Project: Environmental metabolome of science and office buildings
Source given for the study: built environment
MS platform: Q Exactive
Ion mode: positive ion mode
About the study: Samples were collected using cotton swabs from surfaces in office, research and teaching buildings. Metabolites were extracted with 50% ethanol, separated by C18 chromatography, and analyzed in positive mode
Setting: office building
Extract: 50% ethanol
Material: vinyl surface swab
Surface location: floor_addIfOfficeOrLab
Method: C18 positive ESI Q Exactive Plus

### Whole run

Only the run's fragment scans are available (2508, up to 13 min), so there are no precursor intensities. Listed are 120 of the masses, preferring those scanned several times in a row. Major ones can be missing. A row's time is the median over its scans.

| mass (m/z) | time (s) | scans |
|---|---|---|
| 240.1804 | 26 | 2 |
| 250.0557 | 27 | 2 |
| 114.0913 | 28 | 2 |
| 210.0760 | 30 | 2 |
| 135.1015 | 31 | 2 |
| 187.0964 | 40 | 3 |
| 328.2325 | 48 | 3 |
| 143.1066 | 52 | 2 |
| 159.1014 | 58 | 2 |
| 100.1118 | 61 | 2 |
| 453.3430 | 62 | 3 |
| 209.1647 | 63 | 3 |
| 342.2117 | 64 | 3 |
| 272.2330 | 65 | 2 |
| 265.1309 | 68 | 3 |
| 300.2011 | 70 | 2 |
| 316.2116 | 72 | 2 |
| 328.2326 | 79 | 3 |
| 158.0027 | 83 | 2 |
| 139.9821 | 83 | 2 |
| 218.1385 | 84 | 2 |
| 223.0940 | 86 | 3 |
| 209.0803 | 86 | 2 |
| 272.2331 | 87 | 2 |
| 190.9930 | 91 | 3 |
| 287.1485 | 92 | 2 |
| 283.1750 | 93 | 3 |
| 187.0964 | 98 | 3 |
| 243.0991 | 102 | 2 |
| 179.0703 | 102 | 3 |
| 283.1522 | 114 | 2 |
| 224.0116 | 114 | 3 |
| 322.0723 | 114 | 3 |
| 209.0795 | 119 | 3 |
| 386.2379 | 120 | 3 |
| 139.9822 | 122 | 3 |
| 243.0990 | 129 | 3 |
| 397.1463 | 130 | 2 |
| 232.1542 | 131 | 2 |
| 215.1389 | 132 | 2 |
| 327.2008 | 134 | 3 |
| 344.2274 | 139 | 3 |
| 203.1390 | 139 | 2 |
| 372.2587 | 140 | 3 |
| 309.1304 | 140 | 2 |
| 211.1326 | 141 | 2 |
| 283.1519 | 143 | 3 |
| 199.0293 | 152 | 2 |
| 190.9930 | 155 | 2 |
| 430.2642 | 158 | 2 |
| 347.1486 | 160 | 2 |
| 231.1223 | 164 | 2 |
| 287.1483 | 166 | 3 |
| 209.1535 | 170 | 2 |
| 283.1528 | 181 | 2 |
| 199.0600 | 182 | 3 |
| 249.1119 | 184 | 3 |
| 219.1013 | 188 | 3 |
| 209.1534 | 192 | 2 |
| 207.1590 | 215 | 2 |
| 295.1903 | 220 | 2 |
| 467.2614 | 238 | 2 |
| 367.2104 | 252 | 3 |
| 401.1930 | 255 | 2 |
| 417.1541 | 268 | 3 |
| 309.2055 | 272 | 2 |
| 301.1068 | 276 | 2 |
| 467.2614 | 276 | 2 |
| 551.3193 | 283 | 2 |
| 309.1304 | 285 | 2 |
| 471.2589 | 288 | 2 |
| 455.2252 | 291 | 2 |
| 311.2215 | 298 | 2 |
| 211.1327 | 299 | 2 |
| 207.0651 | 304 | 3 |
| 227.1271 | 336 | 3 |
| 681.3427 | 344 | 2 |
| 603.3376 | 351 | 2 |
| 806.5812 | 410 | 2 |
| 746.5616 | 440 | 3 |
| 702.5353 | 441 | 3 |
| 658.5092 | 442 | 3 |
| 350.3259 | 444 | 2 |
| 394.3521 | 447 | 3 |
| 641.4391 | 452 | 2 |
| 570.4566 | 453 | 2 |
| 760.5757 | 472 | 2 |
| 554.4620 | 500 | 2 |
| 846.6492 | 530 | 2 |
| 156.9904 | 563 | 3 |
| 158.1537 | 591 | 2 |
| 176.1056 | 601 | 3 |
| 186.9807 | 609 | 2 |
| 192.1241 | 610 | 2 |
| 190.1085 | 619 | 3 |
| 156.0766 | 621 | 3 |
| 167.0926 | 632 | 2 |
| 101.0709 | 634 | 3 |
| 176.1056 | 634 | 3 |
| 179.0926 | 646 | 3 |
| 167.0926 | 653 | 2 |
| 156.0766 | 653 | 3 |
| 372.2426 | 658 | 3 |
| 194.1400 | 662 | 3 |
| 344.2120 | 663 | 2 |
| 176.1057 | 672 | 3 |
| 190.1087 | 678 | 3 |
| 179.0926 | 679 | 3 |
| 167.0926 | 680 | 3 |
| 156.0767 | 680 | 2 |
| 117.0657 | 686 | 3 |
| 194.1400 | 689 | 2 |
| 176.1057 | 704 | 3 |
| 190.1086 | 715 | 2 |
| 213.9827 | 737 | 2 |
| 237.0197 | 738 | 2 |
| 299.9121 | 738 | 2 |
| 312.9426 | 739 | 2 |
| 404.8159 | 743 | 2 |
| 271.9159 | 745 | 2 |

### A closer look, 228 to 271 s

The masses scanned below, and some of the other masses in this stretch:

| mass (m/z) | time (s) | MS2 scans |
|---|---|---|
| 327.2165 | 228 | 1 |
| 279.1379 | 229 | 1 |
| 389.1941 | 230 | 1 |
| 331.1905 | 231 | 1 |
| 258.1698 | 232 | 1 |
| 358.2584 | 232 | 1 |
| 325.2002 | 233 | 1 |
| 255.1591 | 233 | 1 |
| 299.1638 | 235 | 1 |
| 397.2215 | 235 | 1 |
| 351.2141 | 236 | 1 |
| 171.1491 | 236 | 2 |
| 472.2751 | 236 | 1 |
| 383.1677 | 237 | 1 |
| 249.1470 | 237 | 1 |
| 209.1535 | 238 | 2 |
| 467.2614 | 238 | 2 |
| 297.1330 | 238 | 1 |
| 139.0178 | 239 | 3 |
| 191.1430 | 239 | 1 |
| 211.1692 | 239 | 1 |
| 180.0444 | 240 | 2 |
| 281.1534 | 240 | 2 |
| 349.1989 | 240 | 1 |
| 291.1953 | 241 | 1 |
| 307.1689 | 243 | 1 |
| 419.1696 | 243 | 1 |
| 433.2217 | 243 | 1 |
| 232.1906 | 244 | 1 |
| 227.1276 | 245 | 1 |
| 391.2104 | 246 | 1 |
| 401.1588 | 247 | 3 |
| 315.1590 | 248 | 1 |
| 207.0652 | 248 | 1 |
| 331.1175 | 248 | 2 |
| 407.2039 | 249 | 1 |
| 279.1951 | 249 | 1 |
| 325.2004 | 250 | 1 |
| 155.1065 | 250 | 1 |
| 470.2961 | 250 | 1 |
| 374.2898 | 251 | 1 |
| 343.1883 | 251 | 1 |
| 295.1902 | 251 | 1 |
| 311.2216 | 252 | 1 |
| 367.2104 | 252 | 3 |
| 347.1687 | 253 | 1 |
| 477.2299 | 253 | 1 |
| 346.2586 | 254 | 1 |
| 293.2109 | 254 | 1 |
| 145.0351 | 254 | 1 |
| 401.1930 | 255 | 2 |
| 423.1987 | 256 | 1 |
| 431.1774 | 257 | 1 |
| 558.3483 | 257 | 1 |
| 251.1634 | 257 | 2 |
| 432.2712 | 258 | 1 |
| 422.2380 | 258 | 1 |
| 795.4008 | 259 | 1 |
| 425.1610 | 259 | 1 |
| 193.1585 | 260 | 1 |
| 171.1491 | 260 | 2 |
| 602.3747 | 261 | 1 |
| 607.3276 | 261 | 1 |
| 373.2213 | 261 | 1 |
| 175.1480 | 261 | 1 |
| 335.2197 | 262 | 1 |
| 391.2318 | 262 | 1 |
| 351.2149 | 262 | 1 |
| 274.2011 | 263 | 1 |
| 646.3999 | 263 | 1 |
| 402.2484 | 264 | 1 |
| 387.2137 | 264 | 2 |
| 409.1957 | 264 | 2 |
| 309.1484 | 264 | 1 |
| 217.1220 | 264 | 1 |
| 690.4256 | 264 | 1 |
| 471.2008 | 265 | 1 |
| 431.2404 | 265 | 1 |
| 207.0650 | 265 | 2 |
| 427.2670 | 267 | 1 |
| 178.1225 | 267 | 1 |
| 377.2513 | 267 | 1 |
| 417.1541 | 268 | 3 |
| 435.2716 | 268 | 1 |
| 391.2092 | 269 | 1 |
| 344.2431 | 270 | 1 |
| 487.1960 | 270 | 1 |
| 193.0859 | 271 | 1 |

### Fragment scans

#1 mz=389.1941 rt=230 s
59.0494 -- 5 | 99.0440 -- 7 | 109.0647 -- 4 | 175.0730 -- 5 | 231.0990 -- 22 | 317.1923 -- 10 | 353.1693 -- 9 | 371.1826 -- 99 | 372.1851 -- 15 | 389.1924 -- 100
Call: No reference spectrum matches. No formula scored well. Precursor loses H2O to 371.1826. Small ions: 99.0440 C5H7O2+.

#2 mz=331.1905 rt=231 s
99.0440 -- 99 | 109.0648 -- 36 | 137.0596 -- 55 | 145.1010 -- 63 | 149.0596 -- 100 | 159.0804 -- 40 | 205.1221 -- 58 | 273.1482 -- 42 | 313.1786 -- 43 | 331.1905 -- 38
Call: The ion is C20H27O4+.
Assigned peaks:
- 331.1905 C20H27O4+ precursor
- 313.1786 C20H25O3+ loss of H2O
- 273.1482 C17H21O3+ loss of C3H6O
- 205.1221 C13H17O2+
- 159.0804 C11H11O+
- 149.0596 C9H9O2+
- 145.1010 C11H13+
- 137.0596 C8H9O2+
- 109.0648 C7H9O+
- 99.0440 C5H7O2+

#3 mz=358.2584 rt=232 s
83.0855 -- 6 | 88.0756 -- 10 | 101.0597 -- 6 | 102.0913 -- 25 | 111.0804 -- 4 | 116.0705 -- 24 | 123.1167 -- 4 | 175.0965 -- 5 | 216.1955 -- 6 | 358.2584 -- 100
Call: The ion is C19H36NO5+.
Assigned peaks:
- 358.2584 C19H36NO5+ precursor
- 216.1955 C12H26NO2+
- 175.0965 C8H15O4+
- 123.1167 C9H15+
- 116.0705 C5H10NO2+
- 111.0804 C7H11O+
- 102.0913 C5H12NO+
- 101.0597 C5H9O2+
- 88.0756 C4H10NO+
- 83.0855 C6H11+

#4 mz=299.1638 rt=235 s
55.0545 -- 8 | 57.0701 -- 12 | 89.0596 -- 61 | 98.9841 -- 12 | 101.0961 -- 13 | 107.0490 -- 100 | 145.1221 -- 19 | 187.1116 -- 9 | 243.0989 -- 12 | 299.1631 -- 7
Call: C19H23O3+; most likely C19H22O3 as [M+H]+. No structure assigned. A better scan would help confirm this.
Assigned peaks:
- 299.1631 C19H23O3+ precursor
- 187.1116 C13H15O+
- 145.1221 C8H17O2+
- 107.0490 C7H7O+
- 101.0961 C6H13O+
- 57.0701 C4H9+
- 55.0545 C4H7+
Structure candidates for C19H22O3 [M+H]+, most likely first:
- acerogenin A, Oc1ccc2cc1Oc1ccc(cc1)CCC(O)CCCC2 (0.07)
- Acerogenin B, Oc1ccc2cc1Oc1ccc(cc1)CCCCC(O)CC2 (0.05)
- other (0.88)

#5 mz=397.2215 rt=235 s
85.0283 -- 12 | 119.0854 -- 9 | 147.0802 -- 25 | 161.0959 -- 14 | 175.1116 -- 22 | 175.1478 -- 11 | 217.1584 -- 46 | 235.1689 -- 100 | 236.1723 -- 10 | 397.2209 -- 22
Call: C21H33O7+; most likely C21H32O7 as [M+H]+. No structure assigned.
Assigned peaks:
- 397.2209 C21H33O7+ precursor
- 235.1689 C15H23O2+
- 217.1584 C15H21O+
- 175.1478 C13H19+
- 175.1116 C12H15O+
- 161.0959 C11H13O+
- 147.0802 C10H11O+
- 119.0854 C9H11+
- 85.0283 C4H5O2+

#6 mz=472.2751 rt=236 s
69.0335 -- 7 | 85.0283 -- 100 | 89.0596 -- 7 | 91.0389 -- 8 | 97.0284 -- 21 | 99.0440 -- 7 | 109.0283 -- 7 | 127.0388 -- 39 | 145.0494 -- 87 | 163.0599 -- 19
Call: C20H42NO11+; most likely C20H38O11 as [M+NH4]+. No structure assigned.
Assigned peaks:
- 163.0599 C6H11O5+
- 145.0494 C6H9O4+
- 127.0388 C6H7O3+
- 109.0283 C6H5O2+
- 99.0440 C5H7O2+
- 97.0284 C5H5O2+
- 91.0389 C3H7O3+
- 89.0596 C4H9O2+
- 85.0283 C4H5O2+
- 69.0335 C4H5O+
Structure candidates for C20H38O11 [M+NH4]+, most likely first:
- CCCCCCCCOC1OC(CO)C(OC2OC(CO)C(O)C(O)C2O)C(O)C1O (0.18)
- other (0.82)

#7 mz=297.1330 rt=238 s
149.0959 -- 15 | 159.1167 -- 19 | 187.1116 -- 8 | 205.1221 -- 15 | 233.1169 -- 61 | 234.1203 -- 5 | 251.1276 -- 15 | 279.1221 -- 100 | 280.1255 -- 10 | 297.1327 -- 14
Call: C15H21O6+; most likely C15H20O6 as [M+H]+. No structure assigned.
Assigned peaks:
- 297.1327 C15H21O6+ precursor
- 279.1221 C15H19O5+ loss of H2O
- 251.1276 C14H19O4+ loss of CH2O2
- 233.1169 C14H17O3+ loss of CH2O2 + H2O
- 205.1221 C13H17O2+ loss of C2H4O4
- 187.1116 C13H15O+
- 159.1167 C12H15+
- 149.0959 C10H13O+

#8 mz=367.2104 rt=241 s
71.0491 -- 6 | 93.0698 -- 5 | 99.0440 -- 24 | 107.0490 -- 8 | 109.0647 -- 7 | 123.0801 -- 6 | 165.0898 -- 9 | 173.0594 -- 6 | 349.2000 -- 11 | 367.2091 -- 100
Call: C20H31O6+; most likely C20H30O6 as [M+H]+. No structure assigned. A better scan would help confirm this.
Assigned peaks:
- 367.2091 C20H31O6+ precursor
- 349.2000 C20H29O5+ loss of H2O
- 173.0594 C11H9O2+
- 165.0898 C10H13O2+
- 123.0801 C8H11O+
- 109.0647 C7H9O+
- 107.0490 C7H7O+
- 99.0440 C5H7O2+
- 93.0698 C7H9+
- 71.0491 C4H7O+

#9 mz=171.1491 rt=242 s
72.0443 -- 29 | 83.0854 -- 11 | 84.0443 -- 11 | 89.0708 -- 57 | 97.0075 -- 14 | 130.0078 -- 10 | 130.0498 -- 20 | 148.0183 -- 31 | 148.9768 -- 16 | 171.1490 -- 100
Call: C9H19N2O+; most likely C9H18N2O as [M+H]+. No structure assigned.
Assigned peaks:
- 171.1490 C9H19N2O+ precursor
- 89.0708 C3H9N2O+ loss of C6H10
- 84.0443 C4H6NO+ loss of C5H13N
- 83.0854 C6H11+ loss of C3H8N2O
- 72.0443 C3H6NO+ loss of C6H13N
Structure candidates for C9H18N2O [M+H]+, most likely first:
- 3-Cyclohexyl-1,1-dimethylurea, CN(C)C(=O)NC1CCCCC1 (0.13)
- other (0.87)

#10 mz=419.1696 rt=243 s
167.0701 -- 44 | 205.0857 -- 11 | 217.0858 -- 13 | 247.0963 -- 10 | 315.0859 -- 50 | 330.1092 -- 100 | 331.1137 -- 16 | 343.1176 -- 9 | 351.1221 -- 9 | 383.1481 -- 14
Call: Likely syringaresinol, COc1cc(C2OCC3C(c4cc(OC)c(O)c(OC)c4)OCC23)cc(OC)c1O or a close isomer (C22H26O8, [M+H]+).
Assigned peaks:
- 383.1481 C22H23O6+ loss of 2 H2O
- 351.1221 C21H19O5+
- 343.1176 C19H19O6+ loss of C3H8O2
- 330.1092 C18H18O6+•
- 315.0859 C17H15O6+
- 247.0963 C14H15O4+
- 217.0858 C13H13O3+
- 205.0857 C12H13O3+
- 167.0701 C9H11O3+
Structure candidates for C22H26O8 [M+H]+, most likely first:
- syringaresinol, COc1cc(C2OCC3C(c4cc(OC)c(O)c(OC)c4)OCC23)cc(OC)c1O (0.33)
- other (0.67)

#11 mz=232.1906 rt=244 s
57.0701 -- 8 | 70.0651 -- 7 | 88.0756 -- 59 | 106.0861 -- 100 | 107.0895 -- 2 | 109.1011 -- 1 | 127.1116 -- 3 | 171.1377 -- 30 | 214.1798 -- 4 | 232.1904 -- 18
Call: [M+H]+ of C12H25NO3, probably N,N-bis(2-hydroxyethyl)octanamide, CCCCCCCC(=O)N(CCO)CCO.
Assigned peaks:
- 232.1904 C12H26NO3+ precursor
- 171.1377 C10H19O2+ loss of C2H7NO
- 106.0861 C4H12NO2+ (*N(CCO)CCO)
- 88.0756 C4H10NO+
- 70.0651 C4H8N+
- 57.0701 C4H9+ (*CCCC)
Structure candidates for C12H25NO3 [M+H]+, most likely first:
- N,N-bis(2-hydroxyethyl)octanamide, CCCCCCCC(=O)N(CCO)CCO (0.78)
- other (0.22)

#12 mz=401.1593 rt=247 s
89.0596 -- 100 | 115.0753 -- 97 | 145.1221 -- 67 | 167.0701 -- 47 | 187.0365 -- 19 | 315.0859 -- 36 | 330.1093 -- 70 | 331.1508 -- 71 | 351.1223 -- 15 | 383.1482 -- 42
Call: Appears at about the same time as scan 10, and together they fit one molecule, C22H26O8, as [M+H]+ there and [M+H-H2O]+ here. That would make the ion C22H25O7+.
Assigned peaks:
- 383.1482 C22H23O6+ loss of H2O
- 351.1223 C21H19O5+
- 330.1093 C18H18O6+•
- 315.0859 C17H15O6+ loss of C5H10O
- 167.0701 C9H11O3+
- 145.1221 C8H17O2+
- 115.0753 C6H11O2+
- 89.0596 C4H9O2+
Structure candidates for C22H26O8 [M+H-H2O]+, most likely first:
- syringaresinol, COc1cc(C2OCC3C(c4cc(OC)c(O)c(OC)c4)OCC23)cc(OC)c1O (0.25)
- other (0.75)

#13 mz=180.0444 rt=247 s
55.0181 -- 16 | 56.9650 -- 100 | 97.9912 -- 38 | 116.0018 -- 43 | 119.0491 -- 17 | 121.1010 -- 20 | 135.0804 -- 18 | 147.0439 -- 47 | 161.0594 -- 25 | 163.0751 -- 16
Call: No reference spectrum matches. No formula scored well. Small ions: 55.0181 C3H3O+.

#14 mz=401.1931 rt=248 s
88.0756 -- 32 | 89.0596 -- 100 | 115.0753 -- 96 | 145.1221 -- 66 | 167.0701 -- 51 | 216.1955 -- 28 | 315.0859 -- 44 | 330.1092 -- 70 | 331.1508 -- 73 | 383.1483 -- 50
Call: Best ion formula, uncertain: C21H30NaO6+.
Assigned peaks:
- 331.1508 C17H24NaO5+ loss of C4H6O
- 167.0701 C9H11O3+
- 145.1221 C8H17O2+
- 115.0753 C6H11O2+

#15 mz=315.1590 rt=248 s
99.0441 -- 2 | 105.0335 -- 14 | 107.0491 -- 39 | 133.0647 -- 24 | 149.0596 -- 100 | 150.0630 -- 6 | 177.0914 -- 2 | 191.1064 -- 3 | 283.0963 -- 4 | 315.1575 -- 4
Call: Likely Platyphyllonol, O=C(CCc1ccc(O)cc1)CC(O)CCc1ccc(O)cc1 or a close isomer (C19H22O4, [M+H]+). Likely class: Diarylheptanoids.
Assigned peaks:
- 315.1575 C19H23O4+ precursor
- 149.0596 C9H9O2+
- 133.0647 C9H9O+
- 107.0491 C7H7O+
- 105.0335 C7H5O+
Structure candidates for C19H22O4 [M+H]+, most likely first:
- Platyphyllonol, O=C(CCc1ccc(O)cc1)CC(O)CCc1ccc(O)cc1 (0.18)
- other (0.82)

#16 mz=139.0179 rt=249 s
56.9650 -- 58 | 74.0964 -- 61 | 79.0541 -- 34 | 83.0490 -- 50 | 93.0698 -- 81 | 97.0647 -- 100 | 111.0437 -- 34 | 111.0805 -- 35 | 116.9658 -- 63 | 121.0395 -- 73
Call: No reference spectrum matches. No formula scored well.

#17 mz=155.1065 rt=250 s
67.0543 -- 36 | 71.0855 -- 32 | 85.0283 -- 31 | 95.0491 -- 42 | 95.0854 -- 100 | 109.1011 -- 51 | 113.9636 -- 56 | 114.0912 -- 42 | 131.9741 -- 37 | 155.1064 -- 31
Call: The ion is C9H15O2+.
Assigned peaks:
- 155.1064 C9H15O2+ precursor
- 109.1011 C8H13+ loss of CH2O2
- 95.0854 C7H11+ loss of C2H4O2
- 95.0491 C6H7O+ loss of C3H8O
- 85.0283 C4H5O2+ loss of C5H10
- 71.0855 C5H11+ loss of C4H4O2
- 67.0543 C5H7+ loss of C4H8O2
Structure candidates, most likely first:
- 5-pentyl-3H-furan-2-one, CCCCCC1=CCC(=O)O1 as [M+H]+ (0.10)
- 4-oxononanoic acid, CCCCCC(=O)CCC(=O)O as [M+H-H2O]+ (0.06)
- other (0.84)

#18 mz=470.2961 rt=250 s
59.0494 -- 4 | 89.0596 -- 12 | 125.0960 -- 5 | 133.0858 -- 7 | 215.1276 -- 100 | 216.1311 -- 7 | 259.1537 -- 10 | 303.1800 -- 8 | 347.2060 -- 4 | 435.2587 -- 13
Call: C21H44NO10+; most likely C21H40O10 as [M+NH4]+. No structure assigned.
Assigned peaks:
- 435.2587 C21H39O9+ loss of H2O + NH3
- 215.1276 C11H19O4+
- 133.0858 C6H13O3+
- 125.0960 C8H13O+
- 89.0596 C4H9O2+
Structure candidates for C21H40O10 [M+NH4]+, most likely first:
- O=C(O)CCCCCCCC(=O)OCCOCCOCCOCCOCCOCCO (in silico) (0.19)
- other (0.81)

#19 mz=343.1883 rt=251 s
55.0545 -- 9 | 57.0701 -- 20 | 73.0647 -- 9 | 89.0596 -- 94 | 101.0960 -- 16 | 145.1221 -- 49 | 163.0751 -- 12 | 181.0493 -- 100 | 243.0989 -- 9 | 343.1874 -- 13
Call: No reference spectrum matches. Candidate ion formulas, none certain: C14H32O7P+, score 0.09. Small ions: 145.1221 C8H17O2+, 101.0960 C6H13O+, 89.0596 C4H9O2+, 73.0647 C4H9O+, 57.0701 C4H9+, 55.0545 C4H7+.

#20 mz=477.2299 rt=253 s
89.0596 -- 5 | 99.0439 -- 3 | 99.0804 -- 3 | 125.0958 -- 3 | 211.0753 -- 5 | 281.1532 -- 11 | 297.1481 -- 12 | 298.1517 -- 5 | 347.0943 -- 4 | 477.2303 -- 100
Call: Level 4: C26H37O6S+.
Assigned peaks:
- 477.2303 C26H37O6S+ precursor
- 347.0943 C18H19O5S+
- 297.1481 C19H21O3+
- 281.1532 C19H21O2+
- 211.0753 C14H11O2+
- 125.0958 C8H13O+
- 99.0804 C6H11O+
- 99.0439 C5H7O2+

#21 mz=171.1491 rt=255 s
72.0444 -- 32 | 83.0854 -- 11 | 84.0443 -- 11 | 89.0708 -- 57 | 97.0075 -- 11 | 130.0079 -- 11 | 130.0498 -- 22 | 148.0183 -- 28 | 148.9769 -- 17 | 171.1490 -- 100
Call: C9H19N2O+; most likely C9H18N2O as [M+H]+. No structure assigned.
Assigned peaks:
- 171.1490 C9H19N2O+ precursor
- 89.0708 C3H9N2O+ loss of C6H10
- 84.0443 C4H6NO+ loss of C5H13N
- 83.0854 C6H11+ loss of C3H8N2O
- 72.0444 C3H6NO+ loss of C6H13N
Structure candidates for C9H18N2O [M+H]+, most likely first:
- 3-Cyclohexyl-1,1-dimethylurea, CN(C)C(=O)NC1CCCCC1 (0.14)
- other (0.86)

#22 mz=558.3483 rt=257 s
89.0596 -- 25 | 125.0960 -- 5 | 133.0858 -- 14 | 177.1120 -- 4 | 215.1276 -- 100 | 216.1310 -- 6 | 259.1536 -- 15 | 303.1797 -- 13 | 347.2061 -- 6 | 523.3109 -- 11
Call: C25H52NO12+; most likely C25H48O12 as [M+NH4]+. No structure assigned.
Assigned peaks:
- 523.3109 C25H47O11+ loss of H2O + NH3
- 303.1797 C15H27O6+
- 259.1536 C13H23O5+
- 215.1276 C11H19O4+
- 177.1120 C8H17O4+
- 133.0858 C6H13O3+
- 125.0960 C8H13O+
- 89.0596 C4H9O2+
Structure candidates for C25H48O12 [M+NH4]+, most likely first:
- O=C(O)CCCCCCCC(=O)OCCOCCOCCOCCOCCOCCOCCOCCO (in silico) (0.13)
- O=C(CCCCCCCC(=O)OCCOCCOCCOCCO)OCCOCCOCCOCCO (in silico) (0.09)
- other (0.78)

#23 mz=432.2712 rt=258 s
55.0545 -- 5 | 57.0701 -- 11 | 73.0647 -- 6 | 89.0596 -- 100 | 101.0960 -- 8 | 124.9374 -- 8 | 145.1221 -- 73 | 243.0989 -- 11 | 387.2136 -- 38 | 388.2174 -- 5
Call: C18H43NO8P+; most likely C18H39O8P as [M+NH4]+. No structure assigned. Likely class: Organic phosphoric acids and derivatives.
Assigned peaks:
- 387.2136 C16H36O8P+ loss of C2H7N
- 243.0989 C8H20O6P+
- 145.1221 C8H17O2+
- 101.0960 C6H13O+
- 89.0596 C4H9O2+
- 73.0647 C4H9O+
- 57.0701 C4H9+
- 55.0545 C4H7+

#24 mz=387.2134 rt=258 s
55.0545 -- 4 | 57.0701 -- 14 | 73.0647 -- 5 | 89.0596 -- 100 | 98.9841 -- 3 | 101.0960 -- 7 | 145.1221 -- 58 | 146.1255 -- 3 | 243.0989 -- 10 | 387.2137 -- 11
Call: Tentatively bis[2-(2-butoxyethoxy)ethyl] hydrogen phosphate, CCCCOCCOCCOP(=O)(O)OCCOCCOCCCC (C16H35O8P, [M+H]+).
Assigned peaks:
- 387.2137 C16H36O8P+ precursor
- 243.0989 C8H20O6P+
- 145.1221 C8H17O2+
- 101.0960 C6H13O+
- 89.0596 C4H9O2+
- 73.0647 C4H9O+
- 57.0701 C4H9+
- 55.0545 C4H7+
Structure candidates for C16H35O8P [M+H]+, most likely first:
- bis[2-(2-butoxyethoxy)ethyl] hydrogen phosphate, CCCCOCCOCCOP(=O)(O)OCCOCCOCCCC (0.69)
- other (0.31)

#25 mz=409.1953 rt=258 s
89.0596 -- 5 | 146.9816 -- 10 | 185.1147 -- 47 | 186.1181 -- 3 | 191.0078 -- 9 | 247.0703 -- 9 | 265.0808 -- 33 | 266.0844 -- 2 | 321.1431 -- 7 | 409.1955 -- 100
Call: Appears at about the same time as scan 24, and the two masses fit one molecule, C16H35O8P, as [M+H]+ there and [M+Na]+ here. Tentatively bis[2-(2-butoxyethoxy)ethyl] hydrogen phosphate, CCCCOCCOCCOP(=O)(O)OCCOCCOCCCC (C16H35O8P, [M+Na]+). Likely class: Organic phosphoric acids and derivatives.
Assigned peaks:
- 409.1955 C16H35NaO8P+ precursor
- 321.1431 C12H27NaO6P+ loss of C4H8O2
- 265.0808 C8H19NaO6P+
- 247.0703 C8H17NaO5P+
- 191.0078 C4H9NaO5P+
- 185.1147 C8H18NaO3+
- 146.9816 C2H5NaO4P+
- 89.0596 C4H9O2+
Structure candidates for C16H35O8P [M+Na]+, most likely first:
- bis[2-(2-butoxyethoxy)ethyl] hydrogen phosphate, CCCCOCCOCCOP(=O)(O)OCCOCCOCCCC (0.69)
- other (0.31)

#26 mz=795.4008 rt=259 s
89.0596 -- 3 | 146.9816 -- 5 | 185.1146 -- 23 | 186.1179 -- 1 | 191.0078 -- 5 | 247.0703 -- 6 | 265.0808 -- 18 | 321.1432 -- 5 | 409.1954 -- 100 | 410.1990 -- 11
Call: Best ion formula, uncertain: C32H70NaO16P2+.
Assigned peaks:
- 321.1432 C12H27NaO6P+
- 265.0808 C8H19NaO6P+
- 185.1146 C8H18NaO3+

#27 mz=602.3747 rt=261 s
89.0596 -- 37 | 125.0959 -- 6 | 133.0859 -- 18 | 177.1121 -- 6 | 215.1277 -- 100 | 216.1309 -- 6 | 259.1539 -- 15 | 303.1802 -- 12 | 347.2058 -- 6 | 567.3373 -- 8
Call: C27H56NO13+; most likely C27H52O13 as [M+NH4]+. No structure assigned.
Assigned peaks:
- 567.3373 C27H51O12+ loss of H2O + NH3
- 303.1802 C15H27O6+
- 259.1539 C13H23O5+
- 215.1277 C11H19O4+
- 177.1121 C8H17O4+
- 133.0859 C6H13O3+
- 125.0959 C8H13O+
- 89.0596 C4H9O2+
Structure candidates for C27H52O13 [M+NH4]+, most likely first:
- O=C(O)CCCCCCCC(=O)OCCOCCOCCOCCOCCOCCOCCOCCOCCO (in silico) (0.15)
- O=C(CCCCCCCC(=O)OCCOCCOCCOCCOCCO)OCCOCCOCCOCCO (in silico) (0.07)
- other (0.78)

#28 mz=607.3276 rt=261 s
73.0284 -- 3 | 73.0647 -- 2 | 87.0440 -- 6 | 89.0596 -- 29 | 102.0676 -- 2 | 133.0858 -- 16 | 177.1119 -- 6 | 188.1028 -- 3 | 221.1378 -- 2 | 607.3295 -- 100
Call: C27H52NaO13+; most likely C27H52O13 as [M+Na]+. No structure assigned. Another ion of the same compound would help confirm this.
Assigned peaks:
- 607.3295 C27H52NaO13+ precursor
- 221.1378 C10H21O5+
- 177.1119 C8H17O4+
- 133.0858 C6H13O3+
- 89.0596 C4H9O2+
- 87.0440 C4H7O2+
- 73.0647 C4H9O+
- 73.0284 C3H5O2+

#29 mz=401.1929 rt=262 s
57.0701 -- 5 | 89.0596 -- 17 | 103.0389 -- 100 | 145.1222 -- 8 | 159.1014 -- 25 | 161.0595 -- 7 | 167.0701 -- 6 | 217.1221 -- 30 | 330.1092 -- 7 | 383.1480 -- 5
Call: Best ion formula, uncertain: C21H30NaO6+. Another ion of the same compound would help confirm this.
Assigned peaks:
- 217.1221 C14H17O2+
- 167.0701 C9H11O3+
- 161.0595 C10H9O2+
- 159.1014 C8H15O3+
- 145.1222 C8H17O2+
- 103.0389 C4H7O3+
- 57.0701 C4H9+

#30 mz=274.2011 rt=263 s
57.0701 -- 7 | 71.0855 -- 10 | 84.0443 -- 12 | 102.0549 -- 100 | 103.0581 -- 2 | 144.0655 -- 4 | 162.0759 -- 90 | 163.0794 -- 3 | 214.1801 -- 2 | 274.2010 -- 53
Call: C14H28NO4+; most likely C14H27NO4 as [M+H]+. No structure assigned.
Assigned peaks:
- 274.2010 C14H28NO4+ precursor
- 162.0759 C6H12NO4+
- 144.0655 C6H10NO3+
- 102.0549 C4H8NO2+
- 84.0443 C4H6NO+
- 71.0855 C5H11+
- 57.0701 C4H9+
Structure candidates for C14H27NO4 [M+H]+, most likely first:
- CCCCCC(CC)NC(CCCC(=O)O)C(=O)O (0.07)
- 3-[2-carboxyethyl(octan-3-yl)amino]propanoic acid, CCCCCC(CC)N(CCC(=O)O)CCC(=O)O (0.07)
- other (0.86)

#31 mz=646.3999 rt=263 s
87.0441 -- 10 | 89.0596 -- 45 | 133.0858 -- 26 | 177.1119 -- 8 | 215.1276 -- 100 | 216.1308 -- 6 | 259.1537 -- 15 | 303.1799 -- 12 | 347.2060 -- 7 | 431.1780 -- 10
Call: C29H60NO14+; most likely C29H56O14 as [M+NH4]+. No structure assigned.
Assigned peaks:
- 347.2060 C17H31O7+
- 303.1799 C15H27O6+
- 259.1537 C13H23O5+
- 215.1276 C11H19O4+
- 177.1119 C8H17O4+
- 133.0858 C6H13O3+
- 89.0596 C4H9O2+
- 87.0441 C4H7O2+
Structure candidates for C29H56O14 [M+NH4]+, most likely first:
- O=C(O)CCCCCCCC(=O)OCCOCCOCCOCCOCCOCCOCCOCCOCCOCCO (in silico) (0.16)
- other (0.84)

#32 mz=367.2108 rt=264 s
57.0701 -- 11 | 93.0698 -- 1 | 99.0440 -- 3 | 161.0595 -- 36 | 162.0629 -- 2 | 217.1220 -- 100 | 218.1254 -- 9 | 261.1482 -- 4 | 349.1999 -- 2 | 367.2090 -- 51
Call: The ion is C20H31O6+. A better scan would help confirm this.
Assigned peaks:
- 367.2090 C20H31O6+ precursor
- 261.1482 C16H21O3+
- 217.1220 C14H17O2+
- 161.0595 C10H9O2+
- 57.0701 C4H9+

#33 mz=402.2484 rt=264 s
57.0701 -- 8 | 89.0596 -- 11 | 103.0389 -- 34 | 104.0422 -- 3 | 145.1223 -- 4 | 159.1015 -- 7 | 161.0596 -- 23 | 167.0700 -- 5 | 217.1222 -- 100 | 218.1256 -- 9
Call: C20H36NO7+; most likely C20H32O7 as [M+NH4]+. No structure assigned.
Assigned peaks:
- 217.1222 C14H17O2+
- 167.0700 C9H11O3+
- 161.0596 C10H9O2+
- 159.1015 C8H15O3+
- 145.1223 C8H17O2+
- 103.0389 C4H7O3+
- 89.0596 C4H9O2+
- 57.0701 C4H9+

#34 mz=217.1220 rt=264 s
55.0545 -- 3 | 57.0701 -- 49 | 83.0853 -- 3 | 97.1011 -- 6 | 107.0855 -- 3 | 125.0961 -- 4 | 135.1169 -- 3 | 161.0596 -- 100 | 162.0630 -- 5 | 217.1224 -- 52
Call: The ion is C14H17O2+.
Assigned peaks:
- 217.1224 C14H17O2+ precursor
- 161.0596 C10H9O2+ loss of C4H8
- 97.1011 C7H13+
- 57.0701 C4H9+

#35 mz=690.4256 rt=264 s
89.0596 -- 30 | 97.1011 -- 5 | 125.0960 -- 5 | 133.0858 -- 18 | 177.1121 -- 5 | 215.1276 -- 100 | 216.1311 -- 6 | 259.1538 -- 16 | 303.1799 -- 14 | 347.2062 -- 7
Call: C31H64NO15+; most likely C31H60O15 as [M+NH4]+. No structure assigned.
Assigned peaks:
- 347.2062 C17H31O7+
- 303.1799 C15H27O6+
- 259.1538 C13H23O5+
- 215.1276 C11H19O4+
- 177.1121 C8H17O4+
- 133.0858 C6H13O3+
- 125.0960 C8H13O+
- 97.1011 C7H13+
- 89.0596 C4H9O2+
Structure candidates for C31H60O15 [M+NH4]+, most likely first:
- O=C(O)CCCCCCCC(=O)OCCOCCOCCOCCOCCOCCOCCOCCOCCOCCOCCO (in silico) (0.20)
- other (0.80)

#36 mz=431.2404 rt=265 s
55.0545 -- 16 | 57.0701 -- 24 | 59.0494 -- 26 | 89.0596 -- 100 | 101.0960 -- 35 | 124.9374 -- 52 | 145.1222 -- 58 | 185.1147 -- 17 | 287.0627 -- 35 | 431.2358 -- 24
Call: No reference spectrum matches. No formula scored well. Small ions: 145.1222 C8H17O2+, 101.0960 C6H13O+, 89.0596 C4H9O2+, 59.0494 C3H7O+, 57.0701 C4H9+, 55.0545 C4H7+.

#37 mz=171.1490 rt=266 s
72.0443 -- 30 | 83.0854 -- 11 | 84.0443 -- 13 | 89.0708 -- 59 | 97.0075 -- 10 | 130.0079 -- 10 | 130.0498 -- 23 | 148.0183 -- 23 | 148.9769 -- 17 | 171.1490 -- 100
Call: C9H19N2O+; most likely C9H18N2O as [M+H]+. No structure assigned.
Assigned peaks:
- 171.1490 C9H19N2O+ precursor
- 89.0708 C3H9N2O+ loss of C6H10
- 84.0443 C4H6NO+ loss of C5H13N
- 83.0854 C6H11+ loss of C3H8N2O
- 72.0443 C3H6NO+ loss of C6H13N
Structure candidates for C9H18N2O [M+H]+, most likely first:
- 3-Cyclohexyl-1,1-dimethylurea, CN(C)C(=O)NC1CCCCC1 (0.14)
- other (0.86)

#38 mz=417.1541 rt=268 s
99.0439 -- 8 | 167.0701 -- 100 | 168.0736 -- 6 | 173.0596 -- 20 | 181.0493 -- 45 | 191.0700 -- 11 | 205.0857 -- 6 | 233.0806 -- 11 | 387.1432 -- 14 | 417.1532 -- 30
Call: Tentatively Ciwujiatone, COc1cc(C(=O)C2COC(c3cc(OC)c(O)c(OC)c3)C2CO)cc(OC)c1O (C22H26O9, [M+H-H2O]+). Likely class: Furanoid lignans.
Assigned peaks:
- 417.1532 C22H25O8+ precursor
- 387.1432 C21H23O7+ loss of CH2O
- 233.0806 C13H13O4+
- 205.0857 C12H13O3+
- 191.0700 C11H11O3+
- 181.0493 C9H9O4+
- 173.0596 C11H9O2+
- 167.0701 C9H11O3+
- 99.0439 C5H7O2+
Structure candidates for C22H26O9 [M+H-H2O]+, most likely first:
- Ciwujiatone, COc1cc(C(=O)C2COC(c3cc(OC)c(O)c(OC)c3)C2CO)cc(OC)c1O (0.57)
- COc1cc(C2OCC3C2COC3(O)c2cc(OC)c(O)c(OC)c2)cc(OC)c1O (in silico) (0.03)
- other (0.40)

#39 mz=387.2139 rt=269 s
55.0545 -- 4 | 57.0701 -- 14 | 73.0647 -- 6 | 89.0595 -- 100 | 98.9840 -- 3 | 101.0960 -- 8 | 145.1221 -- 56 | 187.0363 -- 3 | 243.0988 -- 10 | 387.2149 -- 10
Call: C16H36O8P+; most likely C16H35O8P as [M+H]+. No structure assigned.
Assigned peaks:
- 387.2149 C16H36O8P+ precursor
- 243.0988 C8H20O6P+
- 145.1221 C8H17O2+
- 101.0960 C6H13O+
- 89.0595 C4H9O2+
- 73.0647 C4H9O+
- 57.0701 C4H9+
- 55.0545 C4H7+
Structure candidates for C16H35O8P [M+H]+, most likely first:
- bis[2-(2-butoxyethoxy)ethyl] hydrogen phosphate, CCCCOCCOCCOP(=O)(O)OCCOCCOCCCC (0.34)
- other (0.66)

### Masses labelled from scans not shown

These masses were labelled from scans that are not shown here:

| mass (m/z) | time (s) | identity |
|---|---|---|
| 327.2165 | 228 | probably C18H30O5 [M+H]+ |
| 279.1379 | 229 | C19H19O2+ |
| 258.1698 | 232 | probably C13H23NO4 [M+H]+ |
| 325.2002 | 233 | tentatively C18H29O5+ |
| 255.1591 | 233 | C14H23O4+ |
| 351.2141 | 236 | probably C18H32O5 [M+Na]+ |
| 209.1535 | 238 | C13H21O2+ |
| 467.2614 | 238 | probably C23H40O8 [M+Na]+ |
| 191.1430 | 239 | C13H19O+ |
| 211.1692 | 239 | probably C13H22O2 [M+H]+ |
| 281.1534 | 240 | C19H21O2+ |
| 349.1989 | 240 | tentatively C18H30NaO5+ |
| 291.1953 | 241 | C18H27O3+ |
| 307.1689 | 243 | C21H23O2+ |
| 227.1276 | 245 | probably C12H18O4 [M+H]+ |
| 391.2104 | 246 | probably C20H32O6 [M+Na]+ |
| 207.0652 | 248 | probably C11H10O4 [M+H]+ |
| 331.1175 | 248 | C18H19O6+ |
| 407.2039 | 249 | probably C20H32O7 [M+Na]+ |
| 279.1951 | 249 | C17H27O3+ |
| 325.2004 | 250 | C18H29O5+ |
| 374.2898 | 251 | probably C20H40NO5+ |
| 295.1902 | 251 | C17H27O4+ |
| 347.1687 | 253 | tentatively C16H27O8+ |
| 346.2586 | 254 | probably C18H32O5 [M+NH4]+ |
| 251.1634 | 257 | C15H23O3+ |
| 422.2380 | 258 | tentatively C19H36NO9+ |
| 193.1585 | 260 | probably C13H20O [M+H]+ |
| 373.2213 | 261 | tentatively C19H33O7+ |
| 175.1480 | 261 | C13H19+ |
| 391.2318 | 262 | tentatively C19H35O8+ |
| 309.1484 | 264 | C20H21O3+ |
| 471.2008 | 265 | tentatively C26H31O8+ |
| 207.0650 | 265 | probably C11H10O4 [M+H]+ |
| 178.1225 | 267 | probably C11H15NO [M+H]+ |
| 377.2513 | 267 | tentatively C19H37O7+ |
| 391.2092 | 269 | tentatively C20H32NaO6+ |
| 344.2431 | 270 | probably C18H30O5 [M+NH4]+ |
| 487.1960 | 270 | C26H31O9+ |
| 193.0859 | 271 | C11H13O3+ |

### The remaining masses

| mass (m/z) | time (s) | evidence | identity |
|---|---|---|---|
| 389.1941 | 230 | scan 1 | not assigned |
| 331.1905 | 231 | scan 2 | C20H27O4+ |
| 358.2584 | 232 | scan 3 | C19H36NO5+ |
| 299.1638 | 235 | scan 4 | probably C19H22O3 [M+H]+ |
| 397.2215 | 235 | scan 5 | probably C21H32O7 [M+H]+ |
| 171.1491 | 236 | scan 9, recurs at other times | probably C9H18N2O [M+H]+ (perhaps background, or a peak's tail) |
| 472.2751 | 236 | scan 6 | probably C20H38O11 [M+NH4]+ |
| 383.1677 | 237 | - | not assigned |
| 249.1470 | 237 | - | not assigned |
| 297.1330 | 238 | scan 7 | probably C15H20O6 [M+H]+ |
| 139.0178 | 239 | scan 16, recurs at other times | not assigned (perhaps background, or a peak's tail) |
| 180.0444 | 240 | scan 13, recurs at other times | not assigned (perhaps background, or a peak's tail) |
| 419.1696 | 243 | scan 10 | likely syringaresinol or an isomer, C22H26O8 [M+H]+ |
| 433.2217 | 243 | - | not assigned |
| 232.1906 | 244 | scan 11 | likely N,N-bis(2-hydroxyethyl)octanamide, C12H25NO3 [M+H]+, usually a lab contaminant |
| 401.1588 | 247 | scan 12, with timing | probably [M+H-H2O]+ of the molecule that gives 419.1696 (likely syringaresinol or an isomer) |
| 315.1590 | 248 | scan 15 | likely Platyphyllonol or an isomer, C19H22O4 [M+H]+ |
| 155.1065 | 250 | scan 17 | C9H15O2+ |
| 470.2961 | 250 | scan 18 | probably C21H40O10 [M+NH4]+, in a PEG-type series, so probably a contaminant |
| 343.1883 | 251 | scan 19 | not assigned |
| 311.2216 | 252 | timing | probably [M+H-H2O]+ of the molecule that gives 346.2586 (C18H32O5) |
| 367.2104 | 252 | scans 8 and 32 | probably C20H30O6 [M+H]+ |
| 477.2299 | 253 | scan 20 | C26H37O6S+ |
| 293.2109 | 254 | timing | probably [M+H-2H2O]+ of the molecule that gives 346.2586 (C18H32O5) |
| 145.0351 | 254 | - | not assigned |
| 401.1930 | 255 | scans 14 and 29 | tentatively C21H30NaO6+ |
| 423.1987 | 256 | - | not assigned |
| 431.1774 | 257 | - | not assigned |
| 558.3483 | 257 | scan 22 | probably C25H48O12 [M+NH4]+, in a PEG-type series, so probably a contaminant |
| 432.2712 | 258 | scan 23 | probably C18H39O8P [M+NH4]+ |
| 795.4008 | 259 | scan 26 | tentatively C32H70NaO16P2+ |
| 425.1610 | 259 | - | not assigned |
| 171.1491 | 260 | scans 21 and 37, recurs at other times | probably C9H18N2O [M+H]+ (perhaps background, or a peak's tail) |
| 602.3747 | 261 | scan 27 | probably C27H52O13 [M+NH4]+, in a PEG-type series, so probably a contaminant |
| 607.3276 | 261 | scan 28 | probably C27H52O13 [M+Na]+ |
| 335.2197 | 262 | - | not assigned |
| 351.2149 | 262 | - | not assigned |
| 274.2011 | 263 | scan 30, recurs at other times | probably C14H27NO4 [M+H]+ (perhaps background, or a peak's tail) |
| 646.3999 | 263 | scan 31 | probably C29H56O14 [M+NH4]+, in a PEG-type series, so probably a contaminant |
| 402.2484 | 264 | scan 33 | probably C20H32O7 [M+NH4]+ |
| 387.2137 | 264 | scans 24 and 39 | tentatively bis[2-(2-butoxyethoxy)ethyl] hydrogen phosphate, C16H35O8P [M+H]+, usually a lab contaminant |
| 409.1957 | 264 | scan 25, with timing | probably [M+Na]+ of the molecule that gives 387.2137 (C16H35O8P), usually a lab contaminant |
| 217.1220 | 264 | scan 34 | C14H17O2+ |
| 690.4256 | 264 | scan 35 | probably C31H60O15 [M+NH4]+, in a PEG-type series, so probably a contaminant |
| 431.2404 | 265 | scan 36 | not assigned |
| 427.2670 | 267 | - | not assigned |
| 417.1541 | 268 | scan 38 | tentatively Ciwujiatone, C22H26O9 [M+H-H2O]+ |
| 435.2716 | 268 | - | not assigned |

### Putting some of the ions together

- At 243 s, 2 masses probably come from one molecule, likely syringaresinol or an isomer (C22H26O8): 419.1696 [M+H]+ and 401.1588 [M+H-H2O]+.
- At 254 s, 3 masses probably come from one molecule, C18H32O5: 346.2586 [M+NH4]+, 311.2216 [M+H-H2O]+ and 293.2109 [M+H-2H2O]+.
- At 264 s, 2 masses probably come from one molecule, tentatively bis[2-(2-butoxyethoxy)ethyl] hydrogen phosphate (C16H35O8P), usually a lab contaminant: 387.2137 [M+H]+ and 409.1957 [M+Na]+.